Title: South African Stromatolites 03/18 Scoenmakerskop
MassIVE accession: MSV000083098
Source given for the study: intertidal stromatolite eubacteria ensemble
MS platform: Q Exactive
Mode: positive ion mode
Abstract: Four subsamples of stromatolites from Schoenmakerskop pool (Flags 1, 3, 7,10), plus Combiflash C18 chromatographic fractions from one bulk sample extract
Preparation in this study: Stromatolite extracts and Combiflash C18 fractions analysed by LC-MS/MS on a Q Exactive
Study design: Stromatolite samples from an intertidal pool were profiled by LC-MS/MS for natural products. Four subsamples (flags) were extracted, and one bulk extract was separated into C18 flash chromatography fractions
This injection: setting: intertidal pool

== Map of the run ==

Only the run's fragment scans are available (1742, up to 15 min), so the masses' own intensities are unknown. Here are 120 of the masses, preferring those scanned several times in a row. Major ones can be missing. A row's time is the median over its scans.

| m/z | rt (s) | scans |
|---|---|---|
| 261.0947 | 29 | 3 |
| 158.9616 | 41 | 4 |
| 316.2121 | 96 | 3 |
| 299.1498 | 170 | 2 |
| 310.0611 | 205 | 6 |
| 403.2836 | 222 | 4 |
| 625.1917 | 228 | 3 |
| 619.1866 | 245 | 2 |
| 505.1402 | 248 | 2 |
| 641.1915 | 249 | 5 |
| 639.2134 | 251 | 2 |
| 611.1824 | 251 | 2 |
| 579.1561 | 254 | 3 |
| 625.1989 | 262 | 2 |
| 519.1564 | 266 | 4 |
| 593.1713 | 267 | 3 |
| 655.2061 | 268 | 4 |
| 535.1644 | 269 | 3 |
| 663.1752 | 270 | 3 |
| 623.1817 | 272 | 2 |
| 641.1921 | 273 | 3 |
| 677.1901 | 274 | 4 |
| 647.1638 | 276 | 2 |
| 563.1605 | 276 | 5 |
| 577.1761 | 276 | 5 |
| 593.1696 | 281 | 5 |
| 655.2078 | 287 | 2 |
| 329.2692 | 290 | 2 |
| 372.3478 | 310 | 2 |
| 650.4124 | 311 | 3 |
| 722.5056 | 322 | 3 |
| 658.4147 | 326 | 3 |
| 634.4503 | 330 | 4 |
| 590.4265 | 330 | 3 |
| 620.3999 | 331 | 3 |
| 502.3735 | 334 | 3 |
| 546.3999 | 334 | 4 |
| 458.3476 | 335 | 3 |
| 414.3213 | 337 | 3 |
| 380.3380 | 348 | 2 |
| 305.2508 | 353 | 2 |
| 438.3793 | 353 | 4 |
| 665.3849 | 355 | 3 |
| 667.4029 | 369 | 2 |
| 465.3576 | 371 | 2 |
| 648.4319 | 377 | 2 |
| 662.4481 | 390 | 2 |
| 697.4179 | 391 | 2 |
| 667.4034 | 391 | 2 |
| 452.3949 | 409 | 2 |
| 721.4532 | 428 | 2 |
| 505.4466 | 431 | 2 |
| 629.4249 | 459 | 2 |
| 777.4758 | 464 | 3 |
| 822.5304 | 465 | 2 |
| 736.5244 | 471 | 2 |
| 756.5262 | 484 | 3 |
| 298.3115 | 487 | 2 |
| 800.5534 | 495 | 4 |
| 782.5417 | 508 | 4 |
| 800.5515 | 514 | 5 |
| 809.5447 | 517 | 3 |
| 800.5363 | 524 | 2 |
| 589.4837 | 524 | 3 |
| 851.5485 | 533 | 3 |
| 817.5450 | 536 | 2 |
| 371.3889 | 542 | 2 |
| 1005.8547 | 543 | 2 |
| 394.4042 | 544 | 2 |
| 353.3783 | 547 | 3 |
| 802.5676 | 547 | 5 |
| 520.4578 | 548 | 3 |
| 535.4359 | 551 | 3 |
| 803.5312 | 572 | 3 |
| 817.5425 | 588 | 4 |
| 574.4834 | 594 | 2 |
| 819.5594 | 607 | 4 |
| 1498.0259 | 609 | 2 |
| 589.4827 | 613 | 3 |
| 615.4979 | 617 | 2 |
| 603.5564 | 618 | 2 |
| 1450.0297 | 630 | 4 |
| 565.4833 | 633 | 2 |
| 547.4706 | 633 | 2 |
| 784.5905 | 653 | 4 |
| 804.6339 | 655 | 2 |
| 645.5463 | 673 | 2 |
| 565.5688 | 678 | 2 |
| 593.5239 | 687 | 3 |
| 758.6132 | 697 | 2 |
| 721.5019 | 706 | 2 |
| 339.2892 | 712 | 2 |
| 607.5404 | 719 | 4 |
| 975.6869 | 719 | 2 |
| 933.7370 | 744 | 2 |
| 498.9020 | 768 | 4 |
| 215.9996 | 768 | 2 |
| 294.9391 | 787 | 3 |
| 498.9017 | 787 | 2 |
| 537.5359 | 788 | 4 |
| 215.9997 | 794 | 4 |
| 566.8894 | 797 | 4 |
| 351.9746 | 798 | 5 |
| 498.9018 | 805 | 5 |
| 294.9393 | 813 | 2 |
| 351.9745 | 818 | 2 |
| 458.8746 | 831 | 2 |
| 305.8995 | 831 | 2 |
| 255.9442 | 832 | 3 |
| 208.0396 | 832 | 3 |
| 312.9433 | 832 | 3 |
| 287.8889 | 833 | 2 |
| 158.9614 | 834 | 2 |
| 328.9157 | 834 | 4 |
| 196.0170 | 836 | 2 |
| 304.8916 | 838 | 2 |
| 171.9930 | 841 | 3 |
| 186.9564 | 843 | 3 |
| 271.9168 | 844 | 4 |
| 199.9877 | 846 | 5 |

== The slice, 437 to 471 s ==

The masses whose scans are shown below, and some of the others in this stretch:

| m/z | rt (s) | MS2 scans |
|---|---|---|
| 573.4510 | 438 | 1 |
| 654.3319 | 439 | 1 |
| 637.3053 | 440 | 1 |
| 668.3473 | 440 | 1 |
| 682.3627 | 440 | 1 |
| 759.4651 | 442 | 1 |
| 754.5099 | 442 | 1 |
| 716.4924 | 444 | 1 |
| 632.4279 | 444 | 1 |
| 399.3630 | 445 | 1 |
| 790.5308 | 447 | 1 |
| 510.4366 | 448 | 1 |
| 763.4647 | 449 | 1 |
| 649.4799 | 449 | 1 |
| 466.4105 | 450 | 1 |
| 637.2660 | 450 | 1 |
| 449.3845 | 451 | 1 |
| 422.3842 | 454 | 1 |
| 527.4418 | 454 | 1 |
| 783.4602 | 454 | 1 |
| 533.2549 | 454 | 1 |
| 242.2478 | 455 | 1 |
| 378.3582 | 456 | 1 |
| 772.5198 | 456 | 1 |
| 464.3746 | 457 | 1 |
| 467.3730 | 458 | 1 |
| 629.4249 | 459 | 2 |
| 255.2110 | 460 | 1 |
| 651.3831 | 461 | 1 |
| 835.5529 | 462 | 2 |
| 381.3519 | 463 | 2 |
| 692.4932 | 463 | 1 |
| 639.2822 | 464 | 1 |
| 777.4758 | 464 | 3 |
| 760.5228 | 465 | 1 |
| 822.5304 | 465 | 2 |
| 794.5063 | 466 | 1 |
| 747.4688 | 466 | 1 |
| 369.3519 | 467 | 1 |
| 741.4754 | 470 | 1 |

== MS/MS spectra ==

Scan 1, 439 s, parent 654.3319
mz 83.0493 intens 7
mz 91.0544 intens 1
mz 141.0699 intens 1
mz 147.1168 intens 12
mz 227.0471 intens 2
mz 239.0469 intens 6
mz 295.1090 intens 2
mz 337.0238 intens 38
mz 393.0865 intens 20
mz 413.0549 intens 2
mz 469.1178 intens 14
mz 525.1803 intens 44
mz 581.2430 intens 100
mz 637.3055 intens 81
[M+NH4]+ of C33H50O8P2; best candidate, uncertain: CC(C)(C)c1ccc(OP2(=O)OCC3(CO2)COP(=O)(Oc2ccc(C(C)(C)C)cc2C(C)(C)C)OC3)c(C(C)(C)C)c1. Class: Organic phosphoric acids and derivatives.
Annotated peaks:
m/z 83.0493 C5H7O+
m/z 147.1168 C11H15+
m/z 239.0469 C11H12O4P+
m/z 337.0238 C11H15O8P2+
m/z 393.0865 C15H23O8P2+
m/z 469.1178 C21H27O8P2+
m/z 525.1803 C25H35O8P2+
m/z 581.2430 C29H43O8P2+ loss of C4H11N
m/z 637.3055 C33H51O8P2+ loss of NH3
Candidates for C33H50O8P2 [M+NH4]+, with the chance of each:
66% CC(C)(C)c1ccc(OP2(=O)OCC3(CO2)COP(=O)(Oc2ccc(C(C)(C)C)cc2C(C)(C)C)OC3)c(C(C)(C)C)c1
34% none of these

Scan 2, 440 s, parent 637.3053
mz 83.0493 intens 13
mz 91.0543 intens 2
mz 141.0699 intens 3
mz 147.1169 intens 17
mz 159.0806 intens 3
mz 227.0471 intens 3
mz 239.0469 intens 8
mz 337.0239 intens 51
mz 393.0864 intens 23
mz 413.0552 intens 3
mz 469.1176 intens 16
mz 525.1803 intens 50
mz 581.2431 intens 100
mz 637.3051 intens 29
Elutes with scan 1, and together they fit one molecule, C33H50O8P2, as [M+NH4]+ there and [M+H]+ here. [M+H]+ of C33H50O8P2; best candidate, uncertain: CC(C)(C)c1ccc(OP2(=O)OCC3(CO2)COP(=O)(Oc2ccc(C(C)(C)C)cc2C(C)(C)C)OC3)c(C(C)(C)C)c1. Class: Organic phosphoric acids and derivatives.
Annotated peaks:
m/z 83.0493 C5H7O+
m/z 147.1169 C11H15+
m/z 239.0469 C11H12O4P+
m/z 337.0239 C11H15O8P2+
m/z 393.0864 C15H23O8P2+
m/z 469.1176 C21H27O8P2+
m/z 525.1803 C25H35O8P2+
m/z 581.2431 C29H43O8P2+ loss of C4H8
m/z 637.3051 C33H51O8P2+ (precursor)
Candidates for C33H50O8P2 [M+H]+, with the chance of each:
65% CC(C)(C)c1ccc(OP2(=O)OCC3(CO2)COP(=O)(Oc2ccc(C(C)(C)C)cc2C(C)(C)C)OC3)c(C(C)(C)C)c1
35% none of these

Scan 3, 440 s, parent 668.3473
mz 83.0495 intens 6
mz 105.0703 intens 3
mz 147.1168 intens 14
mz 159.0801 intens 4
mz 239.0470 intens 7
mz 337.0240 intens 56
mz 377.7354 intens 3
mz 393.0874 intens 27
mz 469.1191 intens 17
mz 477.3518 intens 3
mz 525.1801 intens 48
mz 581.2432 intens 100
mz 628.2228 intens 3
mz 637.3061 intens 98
Best ion formula, uncertain: C34H56NO8P2+. Another ion of the same compound would help confirm this.
Annotated peaks:
m/z 83.0495 C5H7O+
m/z 147.1168 C11H15+
m/z 239.0470 C11H12O4P+
m/z 337.0240 C11H15O8P2+
m/z 393.0874 C15H23O8P2+
m/z 469.1191 C21H27O8P2+
m/z 525.1801 C25H35O8P2+
m/z 581.2432 C29H43O8P2+ loss of C5H13N
m/z 637.3061 C33H51O8P2+ loss of CH5N

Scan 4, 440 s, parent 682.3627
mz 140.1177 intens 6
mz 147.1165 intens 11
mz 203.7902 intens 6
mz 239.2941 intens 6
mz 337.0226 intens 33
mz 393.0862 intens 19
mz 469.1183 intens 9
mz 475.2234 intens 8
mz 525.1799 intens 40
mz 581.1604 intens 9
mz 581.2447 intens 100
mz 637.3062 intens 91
Precursor loses C2H7N to 637.3062. Small ions: 147.1165 C11H15+.

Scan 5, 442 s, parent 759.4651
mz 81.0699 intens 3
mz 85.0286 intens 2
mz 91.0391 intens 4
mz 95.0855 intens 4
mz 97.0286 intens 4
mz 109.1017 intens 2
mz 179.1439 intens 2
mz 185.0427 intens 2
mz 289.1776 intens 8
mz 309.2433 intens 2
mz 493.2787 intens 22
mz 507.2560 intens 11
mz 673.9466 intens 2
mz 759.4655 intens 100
Best ion formula, uncertain: C41H68NaO11+. Another ion of the same compound would help confirm this.
Annotated peaks:
m/z 81.0699 C6H9+
m/z 85.0286 C4H5O2+
m/z 91.0391 C3H7O3+
m/z 95.0855 C7H11+
m/z 97.0286 C5H5O2+
m/z 109.1017 C8H13+
m/z 179.1439 C12H19O+
m/z 185.0427 C6H10NaO5+
m/z 289.1776 C16H26NaO3+
m/z 309.2433 C19H33O3+
m/z 507.2560 C25H40NaO9+
m/z 759.4655 C41H68NaO11+ (precursor)

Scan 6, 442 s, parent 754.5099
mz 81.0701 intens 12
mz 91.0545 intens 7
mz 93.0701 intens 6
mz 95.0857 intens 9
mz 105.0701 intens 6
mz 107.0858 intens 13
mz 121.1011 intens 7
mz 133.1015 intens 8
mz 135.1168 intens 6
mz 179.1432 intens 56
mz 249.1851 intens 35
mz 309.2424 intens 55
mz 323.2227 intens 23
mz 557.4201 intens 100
Best ion formula, uncertain: C41H72NO11+.
Annotated peaks:
m/z 81.0701 C6H9+
m/z 91.0545 C7H7+
m/z 93.0701 C7H9+
m/z 95.0857 C7H11+
m/z 105.0701 C8H9+
m/z 107.0858 C8H11+
m/z 121.1011 C9H13+
m/z 133.1015 C10H13+
m/z 135.1168 C10H15+
m/z 179.1432 C12H19O+
m/z 249.1851 C16H25O2+
m/z 309.2424 C19H33O3+
m/z 323.2227 C19H31O4+
m/z 557.4201 C35H57O5+

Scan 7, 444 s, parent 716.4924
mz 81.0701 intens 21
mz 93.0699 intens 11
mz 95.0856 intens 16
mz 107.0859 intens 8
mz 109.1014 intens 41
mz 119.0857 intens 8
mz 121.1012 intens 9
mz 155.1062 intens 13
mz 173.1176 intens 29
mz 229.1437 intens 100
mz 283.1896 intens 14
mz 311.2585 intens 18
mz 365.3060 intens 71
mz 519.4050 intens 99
Small ions: 173.1176 C9H17O3+, 121.1012 C9H13+, 119.0857 C9H11+, 109.1014 C8H13+, 107.0859 C8H11+, 95.0856 C7H11+, 93.0699 C7H9+, 81.0701 C6H9+.

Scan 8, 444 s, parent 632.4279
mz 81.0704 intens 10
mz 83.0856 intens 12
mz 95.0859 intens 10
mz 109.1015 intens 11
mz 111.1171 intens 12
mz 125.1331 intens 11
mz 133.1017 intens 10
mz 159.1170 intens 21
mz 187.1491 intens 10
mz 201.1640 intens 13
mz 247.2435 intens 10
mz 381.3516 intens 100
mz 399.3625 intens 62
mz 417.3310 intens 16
Small ions: 159.1170 C12H15+, 133.1017 C10H13+, 125.1331 C9H17+, 111.1171 C8H15+, 109.1015 C8H13+, 95.0859 C7H11+, 83.0856 C6H11+, 81.0704 C6H9+.

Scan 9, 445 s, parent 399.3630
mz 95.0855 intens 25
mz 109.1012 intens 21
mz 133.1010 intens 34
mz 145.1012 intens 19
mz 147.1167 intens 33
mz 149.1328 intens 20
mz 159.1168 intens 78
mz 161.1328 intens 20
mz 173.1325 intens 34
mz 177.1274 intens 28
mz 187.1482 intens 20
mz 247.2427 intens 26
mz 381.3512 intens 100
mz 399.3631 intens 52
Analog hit: 7alpha-Hydroxycholesterol | CC(C)CCCC(C)C1CCC2C3C(O)C=C4CC(O)CCC4(C)C3CCC12C | [M+H-H2O]+ | delta +14.0157 | +CH2. Ion formula C28H47O+. Most simply one more CH2 (methylated form or homolog), position undetermined. The link is tentative.
Annotated peaks:
m/z 95.0855 C7H11+
m/z 109.1012 C8H13+
m/z 133.1010 C10H13+
m/z 145.1012 C11H13+
m/z 147.1167 C11H15+
m/z 149.1328 C11H17+
m/z 159.1168 C12H15+
m/z 161.1328 C12H17+
m/z 173.1325 C13H17+
m/z 177.1274 C12H17O+
m/z 187.1482 C14H19+
m/z 247.2427 C18H31+
m/z 381.3512 C28H45+ loss of H2O
m/z 399.3631 C28H47O+ (precursor)

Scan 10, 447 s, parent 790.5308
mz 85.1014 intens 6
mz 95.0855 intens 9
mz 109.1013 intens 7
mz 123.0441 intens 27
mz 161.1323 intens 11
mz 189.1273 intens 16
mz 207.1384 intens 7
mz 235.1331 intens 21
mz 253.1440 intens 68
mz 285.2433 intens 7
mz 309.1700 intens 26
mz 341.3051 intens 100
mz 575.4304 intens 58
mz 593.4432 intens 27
Small ions: 161.1323 C12H17+, 123.0441 C7H7O2+, 109.1013 C8H13+, 95.0855 C7H11+, 85.1014 C6H13+.

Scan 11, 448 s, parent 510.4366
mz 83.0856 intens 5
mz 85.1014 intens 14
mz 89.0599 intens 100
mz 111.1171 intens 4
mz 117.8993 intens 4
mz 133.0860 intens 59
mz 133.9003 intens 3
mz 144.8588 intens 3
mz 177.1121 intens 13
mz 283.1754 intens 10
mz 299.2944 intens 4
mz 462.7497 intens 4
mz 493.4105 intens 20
Ion C27H60NO7+, likely [M+NH4]+ of C27H56O7; structure open. Class: Organooxygen compounds.
Annotated peaks:
m/z 83.0856 C6H11+
m/z 85.1014 C6H13+
m/z 111.1171 C8H15+
m/z 283.1754 C12H27O7+
m/z 493.4105 C27H57O7+ loss of NH3
Candidates for C27H56O7 [M+NH4]+, with the chance of each:
50% CCCCCCCCCCCCCCCOCCOCCOCCOCCOCCOCCO
50% none of these

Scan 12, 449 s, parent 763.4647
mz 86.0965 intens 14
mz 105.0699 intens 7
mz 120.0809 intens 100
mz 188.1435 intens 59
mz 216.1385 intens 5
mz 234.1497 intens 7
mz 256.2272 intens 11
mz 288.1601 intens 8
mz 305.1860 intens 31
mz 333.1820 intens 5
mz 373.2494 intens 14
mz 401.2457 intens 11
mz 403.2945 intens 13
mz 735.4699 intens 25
Ion C43H63N4O8+, likely [M+H]+ of C43H62N4O8; structure open. Class: Peptidomimetics.
Annotated peaks:
m/z 86.0965 C5H12N+
m/z 105.0699 C8H9+
m/z 120.0809 C8H10N+
m/z 188.1435 C13H18N+
m/z 216.1385 C14H18NO+
m/z 234.1497 C14H20NO2+
m/z 256.2272 C15H30NO2+
m/z 288.1601 C17H22NO3+
m/z 305.1860 C17H25N2O3+
m/z 333.1820 C18H25N2O4+
m/z 373.2494 C22H33N2O3+
m/z 401.2457 C26H31N3O+•
m/z 403.2945 C24H39N2O3+
m/z 735.4699 C42H63N4O7+ loss of CO

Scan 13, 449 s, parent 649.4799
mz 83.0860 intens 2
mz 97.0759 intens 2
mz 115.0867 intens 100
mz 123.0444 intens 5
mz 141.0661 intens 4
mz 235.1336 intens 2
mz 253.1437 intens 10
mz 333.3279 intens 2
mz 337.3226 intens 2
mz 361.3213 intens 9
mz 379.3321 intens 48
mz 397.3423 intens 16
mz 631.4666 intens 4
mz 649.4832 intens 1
Best ion formula, uncertain: C37H65N2O7+.
Annotated peaks:
m/z 115.0867 C5H11N2O+
m/z 123.0444 C7H7O2+
m/z 141.0661 C6H9N2O2+
m/z 253.1437 C14H21O4+
m/z 361.3213 C23H41N2O+
m/z 379.3321 C23H43N2O2+
m/z 397.3423 C23H45N2O3+
m/z 631.4666 C37H63N2O6+ loss of H2O
m/z 649.4832 C37H65N2O7+ (precursor)

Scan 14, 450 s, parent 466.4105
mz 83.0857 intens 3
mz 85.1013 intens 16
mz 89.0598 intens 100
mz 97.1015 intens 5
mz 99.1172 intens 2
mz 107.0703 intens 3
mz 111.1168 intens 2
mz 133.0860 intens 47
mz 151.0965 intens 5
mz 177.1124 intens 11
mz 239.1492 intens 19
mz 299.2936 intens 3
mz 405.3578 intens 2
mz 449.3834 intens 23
[M+NH4]+ of C25H52O6; a weak lead is CCCCCCCCCCCCCCCOCCOCCOCCOCCOCCO or something close to it. Class: Organooxygen compounds.
Annotated peaks:
m/z 85.1013 C6H13+
m/z 97.1015 C7H13+
m/z 151.0965 C6H15O4+
m/z 239.1492 C10H23O6+
m/z 449.3834 C25H53O6+ loss of NH3

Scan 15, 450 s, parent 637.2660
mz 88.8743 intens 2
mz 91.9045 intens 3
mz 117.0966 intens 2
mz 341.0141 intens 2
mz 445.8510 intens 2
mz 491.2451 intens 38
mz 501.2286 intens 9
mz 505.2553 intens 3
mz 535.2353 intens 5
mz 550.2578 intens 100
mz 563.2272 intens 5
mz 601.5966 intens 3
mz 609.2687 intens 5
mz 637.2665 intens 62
Ranked ion formulas (unconfirmed): C35H41O11+ 0.38.

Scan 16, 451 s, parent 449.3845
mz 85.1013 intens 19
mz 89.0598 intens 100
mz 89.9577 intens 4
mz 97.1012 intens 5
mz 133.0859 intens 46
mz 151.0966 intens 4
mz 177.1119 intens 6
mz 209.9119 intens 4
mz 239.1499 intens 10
Elutes with scan 14, and together they fit one molecule, C25H52O6, as [M+NH4]+ there and [M+H]+ here. That would make the ion C25H53O6+.
Annotated peaks:
m/z 85.1013 C6H13+
m/z 97.1012 C7H13+
m/z 239.1499 C10H23O6+

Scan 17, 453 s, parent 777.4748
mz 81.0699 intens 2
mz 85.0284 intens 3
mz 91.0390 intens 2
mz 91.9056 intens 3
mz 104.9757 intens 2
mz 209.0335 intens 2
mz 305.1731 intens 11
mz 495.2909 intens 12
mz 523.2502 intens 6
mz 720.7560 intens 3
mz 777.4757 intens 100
Small ions: 91.0390 C3H7O3+, 85.0284 C4H5O2+, 81.0699 C6H9+.

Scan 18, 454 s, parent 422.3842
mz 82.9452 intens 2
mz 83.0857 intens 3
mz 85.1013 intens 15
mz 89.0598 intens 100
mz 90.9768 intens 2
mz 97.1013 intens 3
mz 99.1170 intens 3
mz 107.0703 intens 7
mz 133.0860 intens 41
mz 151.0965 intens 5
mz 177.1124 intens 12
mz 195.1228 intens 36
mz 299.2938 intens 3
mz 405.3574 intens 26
[M+NH4]+ of C23H48O5; a weak lead is 2-[2-[2-(2-pentadecoxyethoxy)ethoxy]ethoxy]ethanol, CCCCCCCCCCCCCCCOCCOCCOCCOCCO or something close to it. Class: Organooxygen compounds.
Annotated peaks:
m/z 85.1013 C6H13+
m/z 107.0703 C4H11O3+
m/z 151.0965 C6H15O4+
m/z 195.1228 C8H19O5+
m/z 405.3574 C23H49O5+ loss of NH3

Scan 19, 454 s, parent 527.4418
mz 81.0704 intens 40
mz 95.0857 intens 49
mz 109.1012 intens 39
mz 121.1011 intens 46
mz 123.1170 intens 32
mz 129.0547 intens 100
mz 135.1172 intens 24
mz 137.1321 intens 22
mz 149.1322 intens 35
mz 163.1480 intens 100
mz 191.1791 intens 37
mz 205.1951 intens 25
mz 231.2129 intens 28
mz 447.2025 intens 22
Ranked ion formulas (unconfirmed): C30H59N2O5+ 0.54. If C30H59N2O5+: assigned ions: 205.1951 C15H25+, 191.1791 C14H23+, 163.1480 C12H19+, 149.1322 C11H17+, 137.1321 C10H17+, 135.1172 C10H15+, 129.0547 C6H9O3+, 123.1170 C9H15+, 121.1011 C9H13+, 109.1012 C8H13+, 95.0857 C7H11+, 81.0704 C6H9+.

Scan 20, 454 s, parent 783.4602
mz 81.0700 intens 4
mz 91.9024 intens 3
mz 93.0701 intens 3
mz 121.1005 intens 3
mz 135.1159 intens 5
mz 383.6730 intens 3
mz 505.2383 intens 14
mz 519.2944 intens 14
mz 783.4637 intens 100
Small ions: 93.0701 C7H9+, 81.0700 C6H9+.

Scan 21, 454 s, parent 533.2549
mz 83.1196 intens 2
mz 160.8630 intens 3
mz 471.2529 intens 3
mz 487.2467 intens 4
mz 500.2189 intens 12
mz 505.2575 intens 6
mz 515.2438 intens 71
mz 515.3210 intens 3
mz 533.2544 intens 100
Ion C33H33N4O3+, likely [M+H]+ of C33H32N4O3; structure open. Class: Tetrapyrroles and derivatives.
Annotated peaks:
m/z 515.2438 C33H31N4O2+ loss of H2O
m/z 533.2544 C33H33N4O3+ (precursor)

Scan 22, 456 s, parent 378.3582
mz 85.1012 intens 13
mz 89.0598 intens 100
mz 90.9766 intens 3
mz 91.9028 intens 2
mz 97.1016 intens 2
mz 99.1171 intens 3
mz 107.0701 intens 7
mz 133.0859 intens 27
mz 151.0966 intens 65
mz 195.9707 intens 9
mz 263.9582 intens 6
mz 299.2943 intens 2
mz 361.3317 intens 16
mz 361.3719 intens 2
[M+NH4]+ of C21H44O4; a weak lead is 2-[2-(2-pentadecoxyethoxy)ethoxy]ethanol, CCCCCCCCCCCCCCCOCCOCCOCCO or something close to it. Class: Organooxygen compounds.
Annotated peaks:
m/z 85.1012 C6H13+
m/z 107.0701 C4H11O3+
m/z 151.0966 C6H15O4+
m/z 361.3317 C21H45O4+ loss of NH3

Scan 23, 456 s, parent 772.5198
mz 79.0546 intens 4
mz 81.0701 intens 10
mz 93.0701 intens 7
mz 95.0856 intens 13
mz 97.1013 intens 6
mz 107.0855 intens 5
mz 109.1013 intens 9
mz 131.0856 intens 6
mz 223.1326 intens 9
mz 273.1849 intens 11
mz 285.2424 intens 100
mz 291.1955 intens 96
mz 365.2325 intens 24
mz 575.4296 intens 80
Small ions: 131.0856 C10H11+, 109.1013 C8H13+, 107.0855 C8H11+, 97.1013 C7H13+, 95.0856 C7H11+, 93.0701 C7H9+, 81.0701 C6H9+.

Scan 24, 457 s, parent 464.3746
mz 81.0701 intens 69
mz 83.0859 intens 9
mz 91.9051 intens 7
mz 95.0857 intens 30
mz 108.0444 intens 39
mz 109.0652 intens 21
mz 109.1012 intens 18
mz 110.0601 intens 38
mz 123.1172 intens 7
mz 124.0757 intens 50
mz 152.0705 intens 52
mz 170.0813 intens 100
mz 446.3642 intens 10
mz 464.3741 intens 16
Best ion formula, uncertain: C28H50NO4+.
Annotated peaks:
m/z 81.0701 C6H9+
m/z 83.0859 C6H11+
m/z 95.0857 C7H11+
m/z 108.0444 C6H6NO+
m/z 109.0652 C7H9O+
m/z 109.1012 C8H13+
m/z 110.0601 C6H8NO+
m/z 123.1172 C9H15+
m/z 124.0757 C7H10NO+
m/z 152.0705 C8H10NO2+
m/z 170.0813 C8H12NO3+
m/z 446.3642 C28H48NO3+ loss of H2O
m/z 464.3741 C28H50NO4+ (precursor)

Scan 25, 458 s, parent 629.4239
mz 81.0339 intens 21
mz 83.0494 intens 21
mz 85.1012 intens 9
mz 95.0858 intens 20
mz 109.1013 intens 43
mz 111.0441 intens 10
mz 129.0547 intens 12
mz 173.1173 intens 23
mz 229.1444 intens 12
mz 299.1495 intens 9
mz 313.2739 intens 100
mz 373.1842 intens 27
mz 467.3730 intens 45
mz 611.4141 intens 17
Best ion formula, uncertain: C34H61O10+.
Annotated peaks:
m/z 81.0339 C5H5O+
m/z 83.0494 C5H7O+
m/z 85.1012 C6H13+
m/z 95.0858 C7H11+
m/z 109.1013 C8H13+
m/z 111.0441 C6H7O2+
m/z 129.0547 C6H9O3+
m/z 173.1173 C9H17O3+
m/z 229.1444 C12H21O4+
m/z 299.1495 C15H23O6+
m/z 313.2739 C19H37O3+
m/z 467.3730 C28H51O5+
m/z 611.4141 C34H59O9+ loss of H2O

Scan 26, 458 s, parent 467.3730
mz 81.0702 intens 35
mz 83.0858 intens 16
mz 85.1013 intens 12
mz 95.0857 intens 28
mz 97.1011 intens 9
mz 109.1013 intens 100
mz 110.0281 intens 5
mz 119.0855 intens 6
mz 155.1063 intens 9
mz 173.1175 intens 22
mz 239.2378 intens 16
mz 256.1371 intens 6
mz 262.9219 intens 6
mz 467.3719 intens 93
Best ion formula, uncertain: C28H51O5+.
Annotated peaks:
m/z 81.0702 C6H9+
m/z 83.0858 C6H11+
m/z 85.1013 C6H13+
m/z 95.0857 C7H11+
m/z 97.1011 C7H13+
m/z 109.1013 C8H13+
m/z 119.0855 C9H11+
m/z 155.1063 C9H15O2+
m/z 173.1175 C9H17O3+
m/z 239.2378 C16H31O+
m/z 467.3719 C28H51O5+ (precursor)

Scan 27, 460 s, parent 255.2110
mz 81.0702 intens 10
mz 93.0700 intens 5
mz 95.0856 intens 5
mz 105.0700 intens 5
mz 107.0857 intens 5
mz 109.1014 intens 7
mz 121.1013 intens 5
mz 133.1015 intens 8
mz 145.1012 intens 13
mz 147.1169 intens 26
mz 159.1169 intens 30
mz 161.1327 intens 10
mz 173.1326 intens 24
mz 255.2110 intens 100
The ion is C19H27+. Class: Steroids and steroid derivatives.
Annotated peaks:
m/z 81.0702 C6H9+
m/z 93.0700 C7H9+
m/z 95.0856 C7H11+
m/z 105.0700 C8H9+
m/z 107.0857 C8H11+
m/z 109.1014 C8H13+
m/z 121.1013 C9H13+
m/z 133.1015 C10H13+
m/z 145.1012 C11H13+
m/z 147.1169 C11H15+
m/z 159.1169 C12H15+ loss of C7H12
m/z 161.1327 C12H17+ loss of C7H10
m/z 173.1326 C13H17+ loss of C6H10
m/z 255.2110 C19H27+ (precursor)

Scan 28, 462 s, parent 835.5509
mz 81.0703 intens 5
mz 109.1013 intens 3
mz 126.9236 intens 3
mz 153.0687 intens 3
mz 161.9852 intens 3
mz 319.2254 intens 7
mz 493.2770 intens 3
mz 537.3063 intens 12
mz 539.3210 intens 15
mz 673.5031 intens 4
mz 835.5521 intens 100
Small ions: 109.1013 C8H13+, 81.0703 C6H9+.

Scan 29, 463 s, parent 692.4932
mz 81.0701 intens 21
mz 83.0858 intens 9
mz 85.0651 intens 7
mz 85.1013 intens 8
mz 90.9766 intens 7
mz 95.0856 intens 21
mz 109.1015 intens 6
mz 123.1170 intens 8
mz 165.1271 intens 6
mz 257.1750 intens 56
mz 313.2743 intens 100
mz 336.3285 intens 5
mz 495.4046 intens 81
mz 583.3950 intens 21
Small ions: 123.1170 C9H15+, 109.1015 C8H13+, 95.0856 C7H11+, 85.1013 C6H13+, 85.0651 C5H9O+, 83.0858 C6H11+, 81.0701 C6H9+.

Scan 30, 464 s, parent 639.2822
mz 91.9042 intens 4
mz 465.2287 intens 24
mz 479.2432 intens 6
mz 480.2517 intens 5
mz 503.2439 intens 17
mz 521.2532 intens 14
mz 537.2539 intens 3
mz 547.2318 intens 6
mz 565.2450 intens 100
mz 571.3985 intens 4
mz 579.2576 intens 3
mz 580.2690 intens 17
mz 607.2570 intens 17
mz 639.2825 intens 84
Best ion formula, uncertain: C36H39N4O7+.
Annotated peaks:
m/z 565.2450 C33H33N4O5+ loss of C3H6O2
m/z 607.2570 C35H35N4O6+ loss of CH4O
m/z 639.2825 C36H39N4O7+ (precursor)

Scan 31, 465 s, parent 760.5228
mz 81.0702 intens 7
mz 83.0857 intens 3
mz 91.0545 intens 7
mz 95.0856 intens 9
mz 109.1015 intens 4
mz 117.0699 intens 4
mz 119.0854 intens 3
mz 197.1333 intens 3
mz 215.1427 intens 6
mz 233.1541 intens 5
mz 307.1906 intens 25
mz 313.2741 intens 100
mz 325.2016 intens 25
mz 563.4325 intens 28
Small ions: 95.0856 C7H11+, 91.0545 C7H7+, 81.0702 C6H9+.

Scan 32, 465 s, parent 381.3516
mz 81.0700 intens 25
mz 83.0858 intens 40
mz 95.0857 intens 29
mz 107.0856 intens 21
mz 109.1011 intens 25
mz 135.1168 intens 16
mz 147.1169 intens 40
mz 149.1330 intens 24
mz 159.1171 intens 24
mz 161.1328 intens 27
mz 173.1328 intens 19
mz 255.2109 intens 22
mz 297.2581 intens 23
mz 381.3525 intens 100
The ion is C28H45+. Class: Steroids and steroid derivatives.
Annotated peaks:
m/z 81.0700 C6H9+
m/z 83.0858 C6H11+
m/z 95.0857 C7H11+
m/z 107.0856 C8H11+
m/z 109.1011 C8H13+
m/z 135.1168 C10H15+
m/z 147.1169 C11H15+
m/z 149.1330 C11H17+
m/z 159.1171 C12H15+
m/z 161.1328 C12H17+
m/z 173.1328 C13H17+
m/z 255.2109 C19H27+
m/z 297.2581 C22H33+ loss of C6H12
m/z 381.3525 C28H45+ (precursor)
Candidates for C28H46O [M+H-H2O]+, with the chance of each:
12% 24-Methylenecholesterol, C=C(CCC(C)C1CCC2C3CC=C4CC(O)CCC4(C)C3CCC12C)C(C)C
88% none of these

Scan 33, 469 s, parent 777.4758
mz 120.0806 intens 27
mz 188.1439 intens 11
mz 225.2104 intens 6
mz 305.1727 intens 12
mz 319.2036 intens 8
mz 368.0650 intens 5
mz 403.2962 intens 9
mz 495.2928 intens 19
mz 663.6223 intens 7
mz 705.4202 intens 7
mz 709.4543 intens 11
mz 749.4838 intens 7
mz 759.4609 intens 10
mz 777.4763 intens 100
Small ions: 120.0806 C8H10N+. Often a marker: 120.0806 (phenylalanine immonium); isomers are possible.

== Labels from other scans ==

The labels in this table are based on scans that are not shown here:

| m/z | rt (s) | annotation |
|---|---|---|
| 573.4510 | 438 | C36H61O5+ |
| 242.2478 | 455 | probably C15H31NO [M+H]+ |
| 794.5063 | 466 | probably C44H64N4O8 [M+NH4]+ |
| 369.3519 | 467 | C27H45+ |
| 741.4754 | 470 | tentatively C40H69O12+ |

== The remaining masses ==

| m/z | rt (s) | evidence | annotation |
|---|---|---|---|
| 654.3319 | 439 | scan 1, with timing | probably [M+NH4]+ of the molecule that gives 637.3053 (C33H50O8P2), usually a lab contaminant |
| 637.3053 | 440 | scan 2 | tentatively CC(C)(C)c1ccc(OP2(=O)OCC3(CO2)COP(=O)(Oc2ccc(C(C)(C)C)cc2C(C)(C)C)OC3)c(C(C)(C)C)c1, C33H50O8P2 [M+H]+, usually a lab contaminant |
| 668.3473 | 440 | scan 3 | tentatively C34H56NO8P2+ |
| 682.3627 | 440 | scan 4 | not assigned |
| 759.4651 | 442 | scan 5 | tentatively C41H68NaO11+ |
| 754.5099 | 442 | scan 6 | tentatively C41H72NO11+ |
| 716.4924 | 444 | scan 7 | not assigned |
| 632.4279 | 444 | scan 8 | not assigned |
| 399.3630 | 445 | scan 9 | C28H47O+ |
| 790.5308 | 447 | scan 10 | not assigned |
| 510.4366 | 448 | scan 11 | probably C27H56O7 [M+NH4]+ |
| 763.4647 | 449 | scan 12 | probably C43H62N4O8 [M+H]+ |
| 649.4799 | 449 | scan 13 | tentatively C37H65N2O7+ |
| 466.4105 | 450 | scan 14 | tentatively CCCCCCCCCCCCCCCOCCOCCOCCOCCOCCO or an isomer, C25H52O6 [M+NH4]+, usually a lab contaminant |
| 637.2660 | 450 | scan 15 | not assigned |
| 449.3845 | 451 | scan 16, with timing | probably [M+H]+ of the molecule that gives 466.4105 (tentatively CCCCCCCCCCCCCCCOCCOCCOCCOCCOCCO or an isomer), usually a lab contaminant |
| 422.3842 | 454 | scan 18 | tentatively 2-[2-[2-(2-pentadecoxyethoxy)ethoxy]ethoxy]ethanol or an isomer, C23H48O5 [M+NH4]+, usually a lab contaminant |
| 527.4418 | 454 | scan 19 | not assigned |
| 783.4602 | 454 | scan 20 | not assigned |
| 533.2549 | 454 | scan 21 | probably C33H32N4O3 [M+H]+ |
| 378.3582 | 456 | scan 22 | tentatively 2-[2-(2-pentadecoxyethoxy)ethoxy]ethanol or an isomer, C21H44O4 [M+NH4]+, usually a lab contaminant |
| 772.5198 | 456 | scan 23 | not assigned |
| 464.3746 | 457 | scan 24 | tentatively C28H50NO4+ |
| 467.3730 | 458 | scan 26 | tentatively C28H51O5+ |
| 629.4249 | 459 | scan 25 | tentatively C34H61O10+ |
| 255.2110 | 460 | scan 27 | C19H27+ |
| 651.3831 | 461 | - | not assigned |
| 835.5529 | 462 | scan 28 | not assigned |
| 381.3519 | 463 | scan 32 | C28H45+ |
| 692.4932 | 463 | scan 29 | not assigned |
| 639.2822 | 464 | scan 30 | tentatively C36H39N4O7+ |
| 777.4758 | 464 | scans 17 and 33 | not assigned |
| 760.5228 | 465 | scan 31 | not assigned |
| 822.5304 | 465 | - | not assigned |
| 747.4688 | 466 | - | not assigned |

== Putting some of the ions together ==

- At 440 s, 2 masses probably come from one molecule, tentatively CC(C)(C)c1ccc(OP2(=O)OCC3(CO2)COP(=O)(Oc2ccc(C(C)(C)C)cc2C(C)(C)C)OC3)c(C(C)(C)C)c1 (C33H50O8P2), usually a lab contaminant: 637.3053 [M+H]+ and 654.3319 [M+NH4]+.
- At 450 s, 2 masses probably come from one molecule, tentatively CCCCCCCCCCCCCCCOCCOCCOCCOCCOCCO or an isomer (C25H52O6), usually a lab contaminant: 466.4105 [M+NH4]+ and 449.3845 [M+H]+.